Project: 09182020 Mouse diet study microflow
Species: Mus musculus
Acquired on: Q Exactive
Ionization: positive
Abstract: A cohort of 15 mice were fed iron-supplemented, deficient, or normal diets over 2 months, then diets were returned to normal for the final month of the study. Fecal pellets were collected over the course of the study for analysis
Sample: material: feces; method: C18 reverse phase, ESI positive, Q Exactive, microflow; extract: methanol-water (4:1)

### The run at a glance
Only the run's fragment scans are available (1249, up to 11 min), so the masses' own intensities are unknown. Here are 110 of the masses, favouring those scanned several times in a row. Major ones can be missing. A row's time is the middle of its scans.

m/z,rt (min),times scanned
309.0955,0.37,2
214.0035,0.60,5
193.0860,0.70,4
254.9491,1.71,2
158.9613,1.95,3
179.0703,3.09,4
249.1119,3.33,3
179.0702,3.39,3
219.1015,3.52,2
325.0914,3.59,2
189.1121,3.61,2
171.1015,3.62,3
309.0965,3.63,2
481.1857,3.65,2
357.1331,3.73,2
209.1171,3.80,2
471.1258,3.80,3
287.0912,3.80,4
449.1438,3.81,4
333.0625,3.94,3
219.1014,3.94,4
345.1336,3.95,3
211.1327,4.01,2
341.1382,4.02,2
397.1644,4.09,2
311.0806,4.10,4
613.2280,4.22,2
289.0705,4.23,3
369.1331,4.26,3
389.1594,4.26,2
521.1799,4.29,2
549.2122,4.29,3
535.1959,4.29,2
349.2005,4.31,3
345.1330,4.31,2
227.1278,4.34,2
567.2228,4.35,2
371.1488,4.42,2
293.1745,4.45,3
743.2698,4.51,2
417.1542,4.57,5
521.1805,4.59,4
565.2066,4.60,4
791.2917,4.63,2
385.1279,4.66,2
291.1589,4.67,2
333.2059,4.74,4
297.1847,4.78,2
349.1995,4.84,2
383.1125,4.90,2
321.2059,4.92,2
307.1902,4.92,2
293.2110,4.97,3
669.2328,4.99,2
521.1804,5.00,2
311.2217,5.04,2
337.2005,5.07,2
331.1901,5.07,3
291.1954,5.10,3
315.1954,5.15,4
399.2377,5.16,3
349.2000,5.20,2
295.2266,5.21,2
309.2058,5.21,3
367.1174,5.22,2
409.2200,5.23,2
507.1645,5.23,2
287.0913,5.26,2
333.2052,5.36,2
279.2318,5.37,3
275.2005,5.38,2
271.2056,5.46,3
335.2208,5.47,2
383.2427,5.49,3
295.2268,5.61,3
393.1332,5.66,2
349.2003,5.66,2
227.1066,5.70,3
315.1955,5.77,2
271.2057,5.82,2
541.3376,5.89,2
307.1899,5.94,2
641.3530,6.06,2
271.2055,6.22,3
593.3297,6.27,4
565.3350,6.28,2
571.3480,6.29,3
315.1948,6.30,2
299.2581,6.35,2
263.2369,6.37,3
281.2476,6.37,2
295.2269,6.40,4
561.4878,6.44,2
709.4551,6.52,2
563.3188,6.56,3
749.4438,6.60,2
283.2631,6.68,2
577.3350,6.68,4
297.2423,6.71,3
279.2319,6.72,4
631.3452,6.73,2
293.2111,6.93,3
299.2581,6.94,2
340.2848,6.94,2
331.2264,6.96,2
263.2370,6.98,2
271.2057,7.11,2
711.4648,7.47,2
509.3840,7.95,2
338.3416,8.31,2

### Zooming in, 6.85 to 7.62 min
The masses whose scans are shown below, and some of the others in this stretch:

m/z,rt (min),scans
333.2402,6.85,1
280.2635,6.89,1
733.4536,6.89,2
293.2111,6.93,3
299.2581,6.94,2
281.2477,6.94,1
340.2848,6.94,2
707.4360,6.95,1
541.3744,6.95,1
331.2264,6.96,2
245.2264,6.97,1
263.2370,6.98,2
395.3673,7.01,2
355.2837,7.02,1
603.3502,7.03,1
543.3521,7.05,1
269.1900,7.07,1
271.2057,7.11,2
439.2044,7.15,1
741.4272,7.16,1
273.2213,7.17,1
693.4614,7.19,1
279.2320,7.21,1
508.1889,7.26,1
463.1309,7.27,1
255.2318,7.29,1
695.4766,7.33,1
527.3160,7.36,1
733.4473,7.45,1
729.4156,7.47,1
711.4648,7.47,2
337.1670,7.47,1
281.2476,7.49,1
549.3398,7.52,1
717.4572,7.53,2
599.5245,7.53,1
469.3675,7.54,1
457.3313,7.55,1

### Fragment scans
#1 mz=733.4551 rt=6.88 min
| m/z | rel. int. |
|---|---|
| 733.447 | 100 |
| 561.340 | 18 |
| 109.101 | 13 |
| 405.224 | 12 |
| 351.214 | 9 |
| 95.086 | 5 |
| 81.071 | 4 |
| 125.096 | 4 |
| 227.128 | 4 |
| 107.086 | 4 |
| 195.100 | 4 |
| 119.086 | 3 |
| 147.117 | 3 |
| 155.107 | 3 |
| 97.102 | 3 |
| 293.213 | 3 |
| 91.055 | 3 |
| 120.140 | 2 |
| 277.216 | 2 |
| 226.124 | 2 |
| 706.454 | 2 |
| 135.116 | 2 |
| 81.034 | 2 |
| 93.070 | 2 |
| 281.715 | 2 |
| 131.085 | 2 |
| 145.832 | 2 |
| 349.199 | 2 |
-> Small ions: 155.107 C9H15O2+, 147.117 C11H15+, 125.096 C8H13O+, 119.086 C9H11+, 109.101 C8H13+, 107.086 C8H11+, 95.086 C7H11+, 93.070 C7H9+, 91.055 C7H7+.

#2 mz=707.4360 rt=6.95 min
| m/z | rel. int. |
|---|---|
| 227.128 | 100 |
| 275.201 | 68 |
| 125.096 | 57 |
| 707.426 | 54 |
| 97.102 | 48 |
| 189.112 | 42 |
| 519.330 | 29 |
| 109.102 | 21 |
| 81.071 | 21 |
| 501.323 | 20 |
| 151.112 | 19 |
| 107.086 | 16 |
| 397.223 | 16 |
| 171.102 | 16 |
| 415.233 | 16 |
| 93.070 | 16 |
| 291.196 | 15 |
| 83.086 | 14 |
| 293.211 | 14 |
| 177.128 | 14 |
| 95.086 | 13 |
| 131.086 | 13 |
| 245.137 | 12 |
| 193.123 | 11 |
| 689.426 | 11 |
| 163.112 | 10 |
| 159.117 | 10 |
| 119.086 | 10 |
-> Best formula C39H62O11 as [M+H]+; not identified further.
Peak formulas, by exact mass: m/z 689.426 C39H61O10+ (loss of H2O); m/z 501.323 C30H45O6+; m/z 415.233 C21H35O8+; m/z 397.223 C21H33O7+; m/z 291.196 C18H27O3+; m/z 275.201 C18H27O2+; m/z 227.128 C12H19O4+; m/z 193.123 C12H17O2+; m/z 189.112 C9H17O4+; m/z 177.128 C12H17O+; m/z 171.102 C9H15O3+; m/z 163.112 C11H15O+; m/z 159.117 C12H15+; m/z 151.112 C10H15O+; m/z 131.086 C10H11+; m/z 125.096 C8H13O+; m/z 119.086 C9H11+; m/z 109.102 C8H13+; m/z 107.086 C8H11+; m/z 97.102 C7H13+; m/z 95.086 C7H11+; m/z 93.070 C7H9+; m/z 83.086 C6H11+; m/z 81.071 C6H9+

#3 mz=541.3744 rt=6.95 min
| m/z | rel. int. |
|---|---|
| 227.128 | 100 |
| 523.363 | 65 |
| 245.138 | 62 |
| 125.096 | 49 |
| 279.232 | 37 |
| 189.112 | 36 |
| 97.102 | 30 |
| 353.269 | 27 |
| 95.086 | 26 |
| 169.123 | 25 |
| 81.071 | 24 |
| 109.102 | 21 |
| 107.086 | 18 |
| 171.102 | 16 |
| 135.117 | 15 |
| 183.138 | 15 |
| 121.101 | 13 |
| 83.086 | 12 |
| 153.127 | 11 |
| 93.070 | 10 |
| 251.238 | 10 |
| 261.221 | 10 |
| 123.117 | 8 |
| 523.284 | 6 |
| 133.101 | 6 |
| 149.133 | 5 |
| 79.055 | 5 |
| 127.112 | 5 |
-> Ion formula probably C30H53O8+. Confidence 0.56.
Peak formulas, by exact mass: m/z 523.363 C30H51O7+ (loss of H2O); m/z 353.269 C21H37O4+ (loss of C9H16O4); m/z 279.232 C18H31O2+; m/z 261.221 C18H29O+; m/z 251.238 C17H31O+; m/z 245.138 C12H21O5+; m/z 227.128 C12H19O4+; m/z 189.112 C9H17O4+; m/z 183.138 C11H19O2+; m/z 171.102 C9H15O3+; m/z 169.123 C10H17O2+; m/z 153.127 C10H17O+; m/z 149.133 C11H17+; m/z 135.117 C10H15+; m/z 133.101 C10H13+; m/z 127.112 C8H15O+; m/z 125.096 C8H13O+; m/z 123.117 C9H15+; m/z 121.101 C9H13+; m/z 109.102 C8H13+; m/z 107.086 C8H11+; m/z 97.102 C7H13+; m/z 95.086 C7H11+; m/z 93.070 C7H9+; m/z 83.086 C6H11+; m/z 81.071 C6H9+; m/z 79.055 C6H7+

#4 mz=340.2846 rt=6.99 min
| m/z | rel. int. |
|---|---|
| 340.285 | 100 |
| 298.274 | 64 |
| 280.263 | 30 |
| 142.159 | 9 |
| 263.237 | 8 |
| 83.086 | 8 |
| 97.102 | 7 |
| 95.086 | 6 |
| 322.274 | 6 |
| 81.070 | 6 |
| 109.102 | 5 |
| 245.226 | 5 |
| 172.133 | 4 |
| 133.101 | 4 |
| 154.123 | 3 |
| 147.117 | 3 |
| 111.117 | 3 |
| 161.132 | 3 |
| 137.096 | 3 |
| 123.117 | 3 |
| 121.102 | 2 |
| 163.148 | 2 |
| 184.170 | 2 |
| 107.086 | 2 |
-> Composition C20H38NO3+; not identified further. Confidence 0.99.
Peak formulas, by exact mass: m/z 340.285 C20H38NO3+ (precursor); m/z 322.274 C20H36NO2+ (loss of H2O); m/z 298.274 C18H36NO2+ (loss of C2H2O); m/z 280.263 C18H34NO+ (loss of C2H4O2); m/z 263.237 C18H31O+ (loss of C2H7NO2); m/z 245.226 C18H29+; m/z 172.133 C9H18NO2+ (loss of C11H20O); m/z 161.132 C12H17+; m/z 154.123 C9H16NO+ (loss of C11H22O2); m/z 147.117 C11H15+; m/z 142.159 C9H20N+ (loss of C11H18O3); m/z 133.101 C10H13+; m/z 111.117 C8H15+; m/z 109.102 C8H13+; m/z 97.102 C7H13+; m/z 95.086 C7H11+; m/z 83.086 C6H11+; m/z 81.070 C6H9+

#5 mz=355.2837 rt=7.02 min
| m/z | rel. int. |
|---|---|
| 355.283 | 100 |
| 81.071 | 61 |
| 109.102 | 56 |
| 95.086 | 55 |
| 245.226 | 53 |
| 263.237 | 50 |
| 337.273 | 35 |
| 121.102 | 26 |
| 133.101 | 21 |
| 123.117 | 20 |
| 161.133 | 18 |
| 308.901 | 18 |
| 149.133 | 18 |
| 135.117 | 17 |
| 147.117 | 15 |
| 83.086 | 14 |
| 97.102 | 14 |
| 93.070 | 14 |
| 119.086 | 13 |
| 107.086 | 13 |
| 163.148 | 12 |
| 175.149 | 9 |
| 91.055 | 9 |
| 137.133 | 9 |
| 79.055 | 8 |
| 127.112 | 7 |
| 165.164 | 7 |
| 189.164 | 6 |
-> C21H38O4, seen as [M+H]+: MG 18:2.
Peak formulas, by exact mass: m/z 355.283 C21H39O4+ (precursor); m/z 263.237 C18H31O+ (loss of C3H8O3); m/z 245.226 C18H29+; m/z 189.164 C14H21+; m/z 175.149 C13H19+; m/z 165.164 C12H21+ (loss of C9H18O4); m/z 163.148 C12H19+ (loss of C9H20O4); m/z 161.133 C12H17+; m/z 149.133 C11H17+; m/z 147.117 C11H15+; m/z 137.133 C10H17+; m/z 135.117 C10H15+; m/z 133.101 C10H13+; m/z 123.117 C9H15+; m/z 121.102 C9H13+; m/z 119.086 C9H11+; m/z 109.102 C8H13+; m/z 107.086 C8H11+; m/z 97.102 C7H13+; m/z 95.086 C7H11+; m/z 93.070 C7H9+; m/z 91.055 C7H7+; m/z 83.086 C6H11+; m/z 81.071 C6H9+; m/z 79.055 C6H7+

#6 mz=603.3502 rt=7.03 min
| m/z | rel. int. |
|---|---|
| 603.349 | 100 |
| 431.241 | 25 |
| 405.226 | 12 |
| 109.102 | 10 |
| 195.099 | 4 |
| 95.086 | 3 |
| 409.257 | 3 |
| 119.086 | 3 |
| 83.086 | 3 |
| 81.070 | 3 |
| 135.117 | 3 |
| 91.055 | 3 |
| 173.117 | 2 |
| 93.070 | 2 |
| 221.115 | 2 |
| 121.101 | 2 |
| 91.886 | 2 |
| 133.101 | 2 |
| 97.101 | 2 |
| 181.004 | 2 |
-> Small ions: 135.117 C10H15+, 121.101 C9H13+, 119.086 C9H11+, 109.102 C8H13+, 97.101 C7H13+, 95.086 C7H11+, 93.070 C7H9+, 91.055 C7H7+, 83.086 C6H11+, 81.070 C6H9+.

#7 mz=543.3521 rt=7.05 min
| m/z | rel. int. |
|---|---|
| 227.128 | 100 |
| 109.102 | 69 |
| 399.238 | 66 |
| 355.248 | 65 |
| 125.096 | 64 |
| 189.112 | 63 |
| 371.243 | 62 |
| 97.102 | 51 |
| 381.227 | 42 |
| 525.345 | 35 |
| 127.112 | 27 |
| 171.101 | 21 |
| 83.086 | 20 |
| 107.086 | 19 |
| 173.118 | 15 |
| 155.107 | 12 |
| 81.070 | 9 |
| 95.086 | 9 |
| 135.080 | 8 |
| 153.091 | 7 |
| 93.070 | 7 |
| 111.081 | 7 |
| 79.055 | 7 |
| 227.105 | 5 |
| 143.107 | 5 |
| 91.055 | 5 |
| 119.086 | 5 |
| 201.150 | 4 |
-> Best formula C29H50O9 as [M+H]+; not identified further.
Peak formulas, by exact mass: m/z 525.345 C29H49O8+ (loss of H2O); m/z 399.238 C21H35O7+ (loss of C8H16O2); m/z 381.227 C21H33O6+ (loss of C8H18O3); m/z 371.243 C20H35O6+ (loss of C9H16O3); m/z 355.248 C20H35O5+ (loss of C9H16O4); m/z 227.128 C12H19O4+; m/z 189.112 C9H17O4+; m/z 173.118 C9H17O3+; m/z 171.101 C9H15O3+; m/z 155.107 C9H15O2+; m/z 153.091 C9H13O2+; m/z 143.107 C8H15O2+; m/z 135.080 C9H11O+; m/z 127.112 C8H15O+; m/z 125.096 C8H13O+; m/z 119.086 C9H11+; m/z 111.081 C7H11O+; m/z 109.102 C8H13+; m/z 107.086 C8H11+; m/z 97.102 C7H13+; m/z 95.086 C7H11+; m/z 93.070 C7H9+; m/z 91.055 C7H7+; m/z 83.086 C6H11+; m/z 81.070 C6H9+; m/z 79.055 C6H7+

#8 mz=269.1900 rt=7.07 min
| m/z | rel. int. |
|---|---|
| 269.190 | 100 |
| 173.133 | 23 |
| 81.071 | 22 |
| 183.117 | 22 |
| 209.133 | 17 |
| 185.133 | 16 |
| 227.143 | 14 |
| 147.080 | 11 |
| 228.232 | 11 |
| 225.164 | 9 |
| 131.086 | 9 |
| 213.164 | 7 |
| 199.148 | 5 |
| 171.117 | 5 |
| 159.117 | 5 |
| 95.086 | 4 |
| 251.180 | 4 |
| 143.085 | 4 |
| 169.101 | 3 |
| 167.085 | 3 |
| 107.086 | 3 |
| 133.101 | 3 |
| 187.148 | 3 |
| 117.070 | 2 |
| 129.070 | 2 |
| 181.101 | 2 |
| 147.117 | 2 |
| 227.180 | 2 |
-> Composition C19H25O+; not identified further. Confidence 1.00.
Peak formulas, by exact mass: m/z 269.190 C19H25O+ (precursor); m/z 251.180 C19H23+ (loss of H2O); m/z 227.180 C17H23+ (loss of C2H2O); m/z 227.143 C16H19O+ (loss of C3H6); m/z 225.164 C17H21+ (loss of C2H4O); m/z 213.164 C16H21+ (loss of C3H4O); m/z 209.133 C16H17+ (loss of C3H8O); m/z 199.148 C15H19+ (loss of C4H6O); m/z 187.148 C14H19+ (loss of C5H6O); m/z 185.133 C14H17+ (loss of C5H8O); m/z 183.117 C14H15+ (loss of C5H10O); m/z 181.101 C14H13+ (loss of C5H12O); m/z 173.133 C13H17+ (loss of C6H8O); m/z 171.117 C13H15+ (loss of C6H10O); m/z 169.101 C13H13+ (loss of C6H12O); m/z 167.085 C13H11+ (loss of C6H14O); m/z 159.117 C12H15+ (loss of C7H10O); m/z 147.117 C11H15+ (loss of C8H10O); m/z 147.080 C10H11O+ (loss of C9H14); m/z 143.085 C11H11+ (loss of C8H14O); m/z 133.101 C10H13+ (loss of C9H12O); m/z 131.086 C10H11+ (loss of C9H14O); m/z 129.070 C10H9+ (loss of C9H16O); m/z 117.070 C9H9+ (loss of C10H16O); m/z 107.086 C8H11+ (loss of C11H14O); m/z 95.086 C7H11+ (loss of C12H14O); m/z 81.071 C6H9+ (loss of C13H16O)

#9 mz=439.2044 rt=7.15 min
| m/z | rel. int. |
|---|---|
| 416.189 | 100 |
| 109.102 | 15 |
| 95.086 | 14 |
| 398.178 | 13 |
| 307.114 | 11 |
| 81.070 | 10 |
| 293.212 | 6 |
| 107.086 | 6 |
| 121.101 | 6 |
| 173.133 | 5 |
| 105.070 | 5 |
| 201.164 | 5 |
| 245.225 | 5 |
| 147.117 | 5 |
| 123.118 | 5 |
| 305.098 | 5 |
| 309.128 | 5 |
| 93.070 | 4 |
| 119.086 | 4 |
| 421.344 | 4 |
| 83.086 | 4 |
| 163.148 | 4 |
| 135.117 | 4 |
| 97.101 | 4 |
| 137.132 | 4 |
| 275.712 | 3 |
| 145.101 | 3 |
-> Small ions: 173.133 C13H17+, 121.101 C9H13+, 109.102 C8H13+, 107.086 C8H11+, 95.086 C7H11+, 81.070 C6H9+.

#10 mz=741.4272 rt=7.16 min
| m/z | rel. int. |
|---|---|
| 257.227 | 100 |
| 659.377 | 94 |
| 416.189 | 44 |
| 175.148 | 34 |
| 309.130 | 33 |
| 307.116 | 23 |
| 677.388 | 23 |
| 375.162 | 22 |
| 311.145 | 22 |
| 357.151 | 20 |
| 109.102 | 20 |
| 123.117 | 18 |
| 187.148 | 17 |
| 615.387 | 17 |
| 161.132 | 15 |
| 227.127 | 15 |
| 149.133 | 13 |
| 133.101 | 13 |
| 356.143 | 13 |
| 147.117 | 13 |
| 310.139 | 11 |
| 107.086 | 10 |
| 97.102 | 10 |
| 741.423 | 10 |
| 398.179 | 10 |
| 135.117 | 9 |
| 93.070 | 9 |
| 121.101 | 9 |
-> Small ions: 149.133 C11H17+, 147.117 C11H15+, 135.117 C10H15+, 133.101 C10H13+, 123.117 C9H15+, 121.101 C9H13+, 109.102 C8H13+, 107.086 C8H11+, 93.070 C7H9+.

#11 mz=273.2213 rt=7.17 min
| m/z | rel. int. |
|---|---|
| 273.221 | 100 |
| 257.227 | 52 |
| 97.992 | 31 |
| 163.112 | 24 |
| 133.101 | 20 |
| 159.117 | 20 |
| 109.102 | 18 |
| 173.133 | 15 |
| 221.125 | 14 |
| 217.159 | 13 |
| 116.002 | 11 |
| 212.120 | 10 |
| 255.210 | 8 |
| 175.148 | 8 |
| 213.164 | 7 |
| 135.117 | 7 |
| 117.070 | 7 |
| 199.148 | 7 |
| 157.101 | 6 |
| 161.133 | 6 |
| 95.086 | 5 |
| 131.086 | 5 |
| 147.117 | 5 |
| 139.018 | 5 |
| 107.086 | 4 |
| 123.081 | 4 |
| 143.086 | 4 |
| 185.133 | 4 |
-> Composition C19H29O+; not identified further. Confidence 1.00.
Peak formulas, by exact mass: m/z 273.221 C19H29O+ (precursor); m/z 255.210 C19H27+ (loss of H2O); m/z 217.159 C15H21O+ (loss of C4H8); m/z 213.164 C16H21+ (loss of C3H8O); m/z 199.148 C15H19+ (loss of C4H10O); m/z 185.133 C14H17+ (loss of C5H12O); m/z 175.148 C13H19+ (loss of C6H10O); m/z 173.133 C13H17+ (loss of C6H12O); m/z 163.112 C11H15O+ (loss of C8H14); m/z 161.133 C12H17+ (loss of C7H12O); m/z 159.117 C12H15+ (loss of C7H14O); m/z 157.101 C12H13+ (loss of C7H16O); m/z 147.117 C11H15+ (loss of C8H14O); m/z 143.086 C11H11+ (loss of C8H18O); m/z 135.117 C10H15+ (loss of C9H14O); m/z 133.101 C10H13+ (loss of C9H16O); m/z 131.086 C10H11+ (loss of C9H18O); m/z 123.081 C8H11O+ (loss of C11H18); m/z 117.070 C9H9+ (loss of C10H20O); m/z 109.102 C8H13+ (loss of C11H16O); m/z 107.086 C8H11+ (loss of C11H18O); m/z 95.086 C7H11+ (loss of C12H18O)

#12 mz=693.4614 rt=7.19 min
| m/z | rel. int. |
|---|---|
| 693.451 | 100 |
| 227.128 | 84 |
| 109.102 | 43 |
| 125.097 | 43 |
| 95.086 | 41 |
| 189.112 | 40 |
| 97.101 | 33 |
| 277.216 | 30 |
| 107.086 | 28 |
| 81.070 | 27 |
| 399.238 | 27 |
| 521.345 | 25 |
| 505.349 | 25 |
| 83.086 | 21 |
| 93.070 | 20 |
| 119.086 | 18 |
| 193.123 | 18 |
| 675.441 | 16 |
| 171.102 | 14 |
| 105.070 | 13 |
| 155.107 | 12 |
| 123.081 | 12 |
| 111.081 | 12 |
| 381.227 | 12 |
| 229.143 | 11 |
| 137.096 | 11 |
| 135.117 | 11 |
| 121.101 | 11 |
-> Small ions: 171.102 C9H15O3+, 155.107 C9H15O2+, 135.117 C10H15+, 125.097 C8H13O+, 123.081 C8H11O+, 121.101 C9H13+, 119.086 C9H11+, 111.081 C7H11O+, 109.102 C8H13+, 107.086 C8H11+, 105.070 C8H9+, 97.101 C7H13+, 95.086 C7H11+, 93.070 C7H9+, 83.086 C6H11+, 81.070 C6H9+.

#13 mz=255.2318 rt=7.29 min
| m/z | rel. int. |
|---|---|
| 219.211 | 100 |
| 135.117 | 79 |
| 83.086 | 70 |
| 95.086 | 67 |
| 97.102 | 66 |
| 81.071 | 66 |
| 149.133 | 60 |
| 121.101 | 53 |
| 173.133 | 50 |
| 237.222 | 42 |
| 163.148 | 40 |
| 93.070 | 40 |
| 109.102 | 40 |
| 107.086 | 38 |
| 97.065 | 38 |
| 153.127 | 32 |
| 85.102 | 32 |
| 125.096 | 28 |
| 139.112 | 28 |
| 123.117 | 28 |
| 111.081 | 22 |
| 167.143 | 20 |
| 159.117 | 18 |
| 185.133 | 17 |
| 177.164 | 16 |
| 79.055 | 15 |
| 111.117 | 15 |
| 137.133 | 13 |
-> Composition C16H31O2+; not identified further. Confidence 1.00.
Peak formulas, by exact mass: m/z 237.222 C16H29O+ (loss of H2O); m/z 219.211 C16H27+ (loss of 2 H2O); m/z 177.164 C13H21+; m/z 167.143 C11H19O+ (loss of C5H12O); m/z 153.127 C10H17O+ (loss of C6H14O); m/z 139.112 C9H15O+ (loss of C7H16O); m/z 137.133 C10H17+ (loss of C6H14O2); m/z 135.117 C10H15+; m/z 125.096 C8H13O+ (loss of C8H18O); m/z 123.117 C9H15+ (loss of C7H16O2); m/z 121.101 C9H13+; m/z 111.117 C8H15+ (loss of C8H16O2); m/z 111.081 C7H11O+ (loss of C9H20O); m/z 109.102 C8H13+ (loss of C8H18O2); m/z 107.086 C8H11+; m/z 97.102 C7H13+ (loss of C9H18O2); m/z 97.065 C6H9O+ (loss of C10H22O); m/z 95.086 C7H11+ (loss of C9H20O2); m/z 93.070 C7H9+; m/z 85.102 C6H13+ (loss of C10H18O2); m/z 83.086 C6H11+ (loss of C10H20O2); m/z 81.071 C6H9+ (loss of C10H22O2); m/z 79.055 C6H7+

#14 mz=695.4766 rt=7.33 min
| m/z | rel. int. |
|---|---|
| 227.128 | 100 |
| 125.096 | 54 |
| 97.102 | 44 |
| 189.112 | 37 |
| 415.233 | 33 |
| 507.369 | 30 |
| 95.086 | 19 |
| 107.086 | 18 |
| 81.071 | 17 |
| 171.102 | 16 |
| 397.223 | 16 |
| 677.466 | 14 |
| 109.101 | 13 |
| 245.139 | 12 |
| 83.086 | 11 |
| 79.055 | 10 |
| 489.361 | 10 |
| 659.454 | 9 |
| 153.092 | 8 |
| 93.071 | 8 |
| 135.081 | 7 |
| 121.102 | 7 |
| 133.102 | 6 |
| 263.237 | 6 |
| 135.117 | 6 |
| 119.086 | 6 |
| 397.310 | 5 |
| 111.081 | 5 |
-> Mass differences fit H2O to 677.466. Small ions: 171.102 C9H15O3+, 153.092 C9H13O2+, 135.117 C10H15+, 135.081 C9H11O+, 133.102 C10H13+, 125.096 C8H13O+, 121.102 C9H13+, 119.086 C9H11+, 109.101 C8H13+, 107.086 C8H11+, 97.102 C7H13+, 95.086 C7H11+, 83.086 C6H11+.

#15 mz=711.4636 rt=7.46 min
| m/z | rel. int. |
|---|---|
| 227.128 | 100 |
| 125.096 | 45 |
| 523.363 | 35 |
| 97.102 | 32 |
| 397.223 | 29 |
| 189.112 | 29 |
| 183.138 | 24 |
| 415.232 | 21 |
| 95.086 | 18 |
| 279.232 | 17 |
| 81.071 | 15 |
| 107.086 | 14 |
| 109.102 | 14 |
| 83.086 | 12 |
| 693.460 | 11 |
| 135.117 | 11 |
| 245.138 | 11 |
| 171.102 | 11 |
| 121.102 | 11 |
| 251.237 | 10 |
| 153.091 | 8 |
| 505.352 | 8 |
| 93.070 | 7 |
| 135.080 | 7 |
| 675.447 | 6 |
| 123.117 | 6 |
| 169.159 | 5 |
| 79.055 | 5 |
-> Small ions: 171.102 C9H15O3+, 169.159 C11H21O+, 153.091 C9H13O2+, 135.117 C10H15+, 135.080 C9H11O+, 125.096 C8H13O+, 123.117 C9H15+, 121.102 C9H13+, 109.102 C8H13+, 107.086 C8H11+, 97.102 C7H13+, 95.086 C7H11+, 93.070 C7H9+, 83.086 C6H11+. Ranked ion formulas (unconfirmed): C37H68NaO11+, score 0.09.

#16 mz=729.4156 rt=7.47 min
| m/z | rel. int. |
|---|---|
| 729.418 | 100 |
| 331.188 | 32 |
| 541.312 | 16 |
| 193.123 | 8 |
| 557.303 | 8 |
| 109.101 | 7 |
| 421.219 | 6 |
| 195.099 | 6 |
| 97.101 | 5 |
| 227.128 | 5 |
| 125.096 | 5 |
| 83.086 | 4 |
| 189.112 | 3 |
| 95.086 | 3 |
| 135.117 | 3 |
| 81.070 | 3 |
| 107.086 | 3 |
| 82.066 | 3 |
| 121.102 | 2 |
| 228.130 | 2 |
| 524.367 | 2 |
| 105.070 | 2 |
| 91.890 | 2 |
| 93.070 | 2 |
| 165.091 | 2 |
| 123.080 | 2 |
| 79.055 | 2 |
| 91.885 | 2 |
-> Small ions: 135.117 C10H15+, 125.096 C8H13O+, 123.080 C8H11O+, 121.102 C9H13+, 109.101 C8H13+, 107.086 C8H11+, 105.070 C8H9+, 97.101 C7H13+, 95.086 C7H11+, 93.070 C7H9+, 83.086 C6H11+, 82.066 C5H8N+, 81.070 C6H9+.

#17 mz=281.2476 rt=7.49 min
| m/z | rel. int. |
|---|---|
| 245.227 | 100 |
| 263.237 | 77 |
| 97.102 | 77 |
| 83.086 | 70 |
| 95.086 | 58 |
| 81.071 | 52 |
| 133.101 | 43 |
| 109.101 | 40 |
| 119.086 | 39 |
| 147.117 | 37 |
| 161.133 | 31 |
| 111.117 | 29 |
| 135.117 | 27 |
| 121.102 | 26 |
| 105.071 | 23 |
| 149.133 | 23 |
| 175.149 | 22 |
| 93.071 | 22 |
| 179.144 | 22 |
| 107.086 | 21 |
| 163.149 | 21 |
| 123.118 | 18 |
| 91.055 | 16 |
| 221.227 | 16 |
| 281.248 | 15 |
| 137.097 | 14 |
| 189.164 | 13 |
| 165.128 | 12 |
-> Likely formula C18H32O2 ([M+H]+, ion C18H33O2+). Confidence 0.82. Likely class: Fatty Acyls.
Peak formulas, by exact mass: m/z 281.248 C18H33O2+ (precursor); m/z 263.237 C18H31O+ (loss of H2O); m/z 245.227 C18H29+ (loss of 2 H2O); m/z 221.227 C16H29+ (loss of C2H4O2); m/z 179.144 C12H19O+ (loss of C6H14O); m/z 165.128 C11H17O+ (loss of C7H16O); m/z 163.149 C12H19+ (loss of C6H14O2); m/z 149.133 C11H17+ (loss of C7H16O2); m/z 147.117 C11H15+; m/z 137.097 C9H13O+ (loss of C9H20O); m/z 135.117 C10H15+ (loss of C8H18O2); m/z 133.101 C10H13+; m/z 123.118 C9H15+ (loss of C9H18O2); m/z 121.102 C9H13+ (loss of C9H20O2); m/z 119.086 C9H11+; m/z 111.117 C8H15+ (loss of C10H18O2); m/z 109.101 C8H13+ (loss of C10H20O2); m/z 107.086 C8H11+ (loss of C10H22O2); m/z 105.071 C8H9+; m/z 97.102 C7H13+ (loss of C11H20O2); m/z 95.086 C7H11+ (loss of C11H22O2); m/z 93.071 C7H9+ (loss of C11H24O2); m/z 91.055 C7H7+; m/z 83.086 C6H11+ (loss of C12H22O2); m/z 81.071 C6H9+

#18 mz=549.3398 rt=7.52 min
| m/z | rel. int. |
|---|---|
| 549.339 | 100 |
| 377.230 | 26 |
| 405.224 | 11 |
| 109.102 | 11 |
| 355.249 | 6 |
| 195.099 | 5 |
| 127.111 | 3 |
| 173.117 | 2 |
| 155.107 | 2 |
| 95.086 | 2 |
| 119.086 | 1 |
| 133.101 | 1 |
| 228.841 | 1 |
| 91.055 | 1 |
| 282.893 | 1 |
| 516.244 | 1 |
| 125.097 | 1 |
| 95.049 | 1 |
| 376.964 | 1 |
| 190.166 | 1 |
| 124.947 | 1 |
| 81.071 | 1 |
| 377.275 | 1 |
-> Small ions: 173.117 C9H17O3+, 155.107 C9H15O2+, 133.101 C10H13+, 119.086 C9H11+, 109.102 C8H13+, 95.086 C7H11+, 91.055 C7H7+.

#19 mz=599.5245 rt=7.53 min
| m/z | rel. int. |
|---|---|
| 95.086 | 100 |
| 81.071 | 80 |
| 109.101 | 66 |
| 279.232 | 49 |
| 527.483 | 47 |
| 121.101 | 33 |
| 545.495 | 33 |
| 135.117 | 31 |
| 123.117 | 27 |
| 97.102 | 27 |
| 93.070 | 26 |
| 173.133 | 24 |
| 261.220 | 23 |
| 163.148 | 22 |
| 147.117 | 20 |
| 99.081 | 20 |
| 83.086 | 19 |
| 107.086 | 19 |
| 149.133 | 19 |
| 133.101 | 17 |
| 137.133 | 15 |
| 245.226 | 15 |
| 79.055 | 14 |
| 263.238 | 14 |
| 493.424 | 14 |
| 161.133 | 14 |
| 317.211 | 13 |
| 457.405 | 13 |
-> Likely formula C36H70O6 ([M+H]+, ion C36H71O6+). Confidence 0.96.
Peak formulas, by exact mass: m/z 545.495 C36H65O3+ (loss of 3 H2O); m/z 527.483 C36H63O2+; m/z 279.232 C18H31O2+; m/z 263.238 C18H31O+; m/z 245.226 C18H29+; m/z 173.133 C13H17+; m/z 163.148 C12H19+; m/z 161.133 C12H17+; m/z 149.133 C11H17+; m/z 147.117 C11H15+; m/z 137.133 C10H17+; m/z 135.117 C10H15+; m/z 133.101 C10H13+; m/z 123.117 C9H15+; m/z 121.101 C9H13+; m/z 109.101 C8H13+; m/z 107.086 C8H11+; m/z 99.081 C6H11O+; m/z 97.102 C7H13+; m/z 95.086 C7H11+; m/z 93.070 C7H9+; m/z 83.086 C6H11+; m/z 81.071 C6H9+; m/z 79.055 C6H7+

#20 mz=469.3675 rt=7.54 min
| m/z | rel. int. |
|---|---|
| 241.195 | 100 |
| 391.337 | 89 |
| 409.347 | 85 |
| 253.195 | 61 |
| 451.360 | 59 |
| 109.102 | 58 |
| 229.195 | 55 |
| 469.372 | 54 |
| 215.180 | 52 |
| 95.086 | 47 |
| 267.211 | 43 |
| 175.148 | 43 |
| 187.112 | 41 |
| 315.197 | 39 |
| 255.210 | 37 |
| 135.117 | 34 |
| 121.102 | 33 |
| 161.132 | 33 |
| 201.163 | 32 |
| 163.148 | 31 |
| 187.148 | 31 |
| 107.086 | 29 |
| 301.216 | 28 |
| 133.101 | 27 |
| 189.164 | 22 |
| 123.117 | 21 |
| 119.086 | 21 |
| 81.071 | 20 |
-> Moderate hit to methyl betulonate, CC12CCC3C(C)(C)C(=O)CCC3(C)C1CCC1C3C(C(=C)C)CCC3(C(=O)OC)CCC12C; C31H48O3 as [M+H]+. The formula is firmer than the structure.
Peak formulas, by exact mass: m/z 469.372 C31H49O3+ (precursor); m/z 409.347 C29H45O+ (loss of C2H4O2); m/z 391.337 C29H43+ (loss of C2H6O3); m/z 301.216 C20H29O2+ (loss of C11H20O); m/z 241.195 C18H25+; m/z 229.195 C17H25+; m/z 215.180 C16H23+; m/z 201.163 C15H21+; m/z 189.164 C14H21+; m/z 187.148 C14H19+; m/z 175.148 C13H19+; m/z 163.148 C12H19+; m/z 161.132 C12H17+; m/z 135.117 C10H15+; m/z 133.101 C10H13+; m/z 123.117 C9H15+; m/z 121.102 C9H13+; m/z 119.086 C9H11+; m/z 109.102 C8H13+; m/z 107.086 C8H11+; m/z 95.086 C7H11+; m/z 81.071 C6H9+

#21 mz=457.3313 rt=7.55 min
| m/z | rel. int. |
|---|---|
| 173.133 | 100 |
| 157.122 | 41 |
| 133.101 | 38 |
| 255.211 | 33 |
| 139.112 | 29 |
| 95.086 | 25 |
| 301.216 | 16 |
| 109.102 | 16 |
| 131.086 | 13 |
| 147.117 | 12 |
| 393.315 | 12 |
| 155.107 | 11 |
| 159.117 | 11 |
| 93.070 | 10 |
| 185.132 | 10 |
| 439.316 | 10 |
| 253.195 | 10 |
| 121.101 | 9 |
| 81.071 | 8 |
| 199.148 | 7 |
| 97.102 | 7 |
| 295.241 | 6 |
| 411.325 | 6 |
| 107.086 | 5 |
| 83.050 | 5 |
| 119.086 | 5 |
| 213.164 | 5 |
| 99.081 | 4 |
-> Composition C29H45O4+; not identified further. Confidence 1.00. Likely class: Prenol lipids.
Peak formulas, by exact mass: m/z 393.315 C28H41O+ (loss of CH2O2 + H2O); m/z 301.216 C20H29O2+ (loss of C9H16O2); m/z 255.211 C19H27+; m/z 253.195 C19H25+; m/z 213.164 C16H21+; m/z 199.148 C15H19+; m/z 185.132 C14H17+; m/z 173.133 C13H17+; m/z 159.117 C12H15+; m/z 157.122 C9H17O2+; m/z 155.107 C9H15O2+; m/z 147.117 C11H15+; m/z 139.112 C9H15O+; m/z 133.101 C10H13+; m/z 131.086 C10H11+; m/z 121.101 C9H13+; m/z 119.086 C9H11+; m/z 109.102 C8H13+; m/z 107.086 C8H11+; m/z 99.081 C6H11O+; m/z 97.102 C7H13+; m/z 95.086 C7H11+; m/z 93.070 C7H9+; m/z 83.050 C5H7O+; m/z 81.071 C6H9+

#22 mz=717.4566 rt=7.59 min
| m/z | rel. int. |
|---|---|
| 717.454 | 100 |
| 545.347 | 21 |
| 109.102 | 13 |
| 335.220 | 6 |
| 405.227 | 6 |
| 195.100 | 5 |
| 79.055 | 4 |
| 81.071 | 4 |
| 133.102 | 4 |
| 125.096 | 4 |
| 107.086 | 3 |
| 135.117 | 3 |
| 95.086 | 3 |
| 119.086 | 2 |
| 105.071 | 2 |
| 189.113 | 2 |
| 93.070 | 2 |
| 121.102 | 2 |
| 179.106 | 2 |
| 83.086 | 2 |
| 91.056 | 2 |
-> Small ions: 135.117 C10H15+, 133.102 C10H13+, 125.096 C8H13O+, 121.102 C9H13+, 107.086 C8H11+, 93.070 C7H9+, 79.055 C6H7+.

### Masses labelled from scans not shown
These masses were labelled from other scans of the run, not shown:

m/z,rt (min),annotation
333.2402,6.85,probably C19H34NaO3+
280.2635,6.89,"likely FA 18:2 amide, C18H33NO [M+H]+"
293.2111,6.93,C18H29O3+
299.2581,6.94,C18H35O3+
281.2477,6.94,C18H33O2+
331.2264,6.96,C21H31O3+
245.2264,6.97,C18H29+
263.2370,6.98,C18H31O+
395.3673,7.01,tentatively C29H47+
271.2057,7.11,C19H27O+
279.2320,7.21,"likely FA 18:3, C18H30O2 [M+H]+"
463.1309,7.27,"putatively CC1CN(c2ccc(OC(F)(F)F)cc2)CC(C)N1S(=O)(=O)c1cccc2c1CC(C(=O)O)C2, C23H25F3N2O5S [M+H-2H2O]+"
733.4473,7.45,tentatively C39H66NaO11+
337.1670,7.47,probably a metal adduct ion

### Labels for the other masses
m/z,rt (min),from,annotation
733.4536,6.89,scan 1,unlabelled
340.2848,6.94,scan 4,C20H38NO3+
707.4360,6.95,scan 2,probably C39H62O11 [M+H]+
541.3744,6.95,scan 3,tentatively C30H53O8+
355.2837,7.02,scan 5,"putatively MG 18:2, C21H38O4 [M+H]+"
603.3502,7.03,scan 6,unlabelled
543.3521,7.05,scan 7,probably C29H50O9 [M+H]+
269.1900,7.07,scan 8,C19H25O+
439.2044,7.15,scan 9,unlabelled
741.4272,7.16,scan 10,unlabelled
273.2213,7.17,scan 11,C19H29O+
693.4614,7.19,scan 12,unlabelled
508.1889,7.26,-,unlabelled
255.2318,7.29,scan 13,C16H31O2+
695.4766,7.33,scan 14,unlabelled
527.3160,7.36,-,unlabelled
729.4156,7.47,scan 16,unlabelled
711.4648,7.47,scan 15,unlabelled
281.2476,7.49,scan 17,probably C18H32O2 [M+H]+
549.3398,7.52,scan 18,unlabelled
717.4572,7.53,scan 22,unlabelled
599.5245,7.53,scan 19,probably C36H70O6 [M+H]+
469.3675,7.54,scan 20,"tentatively methyl betulonate or an isomer, C31H48O3 [M+H]+"
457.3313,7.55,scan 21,C29H45O4+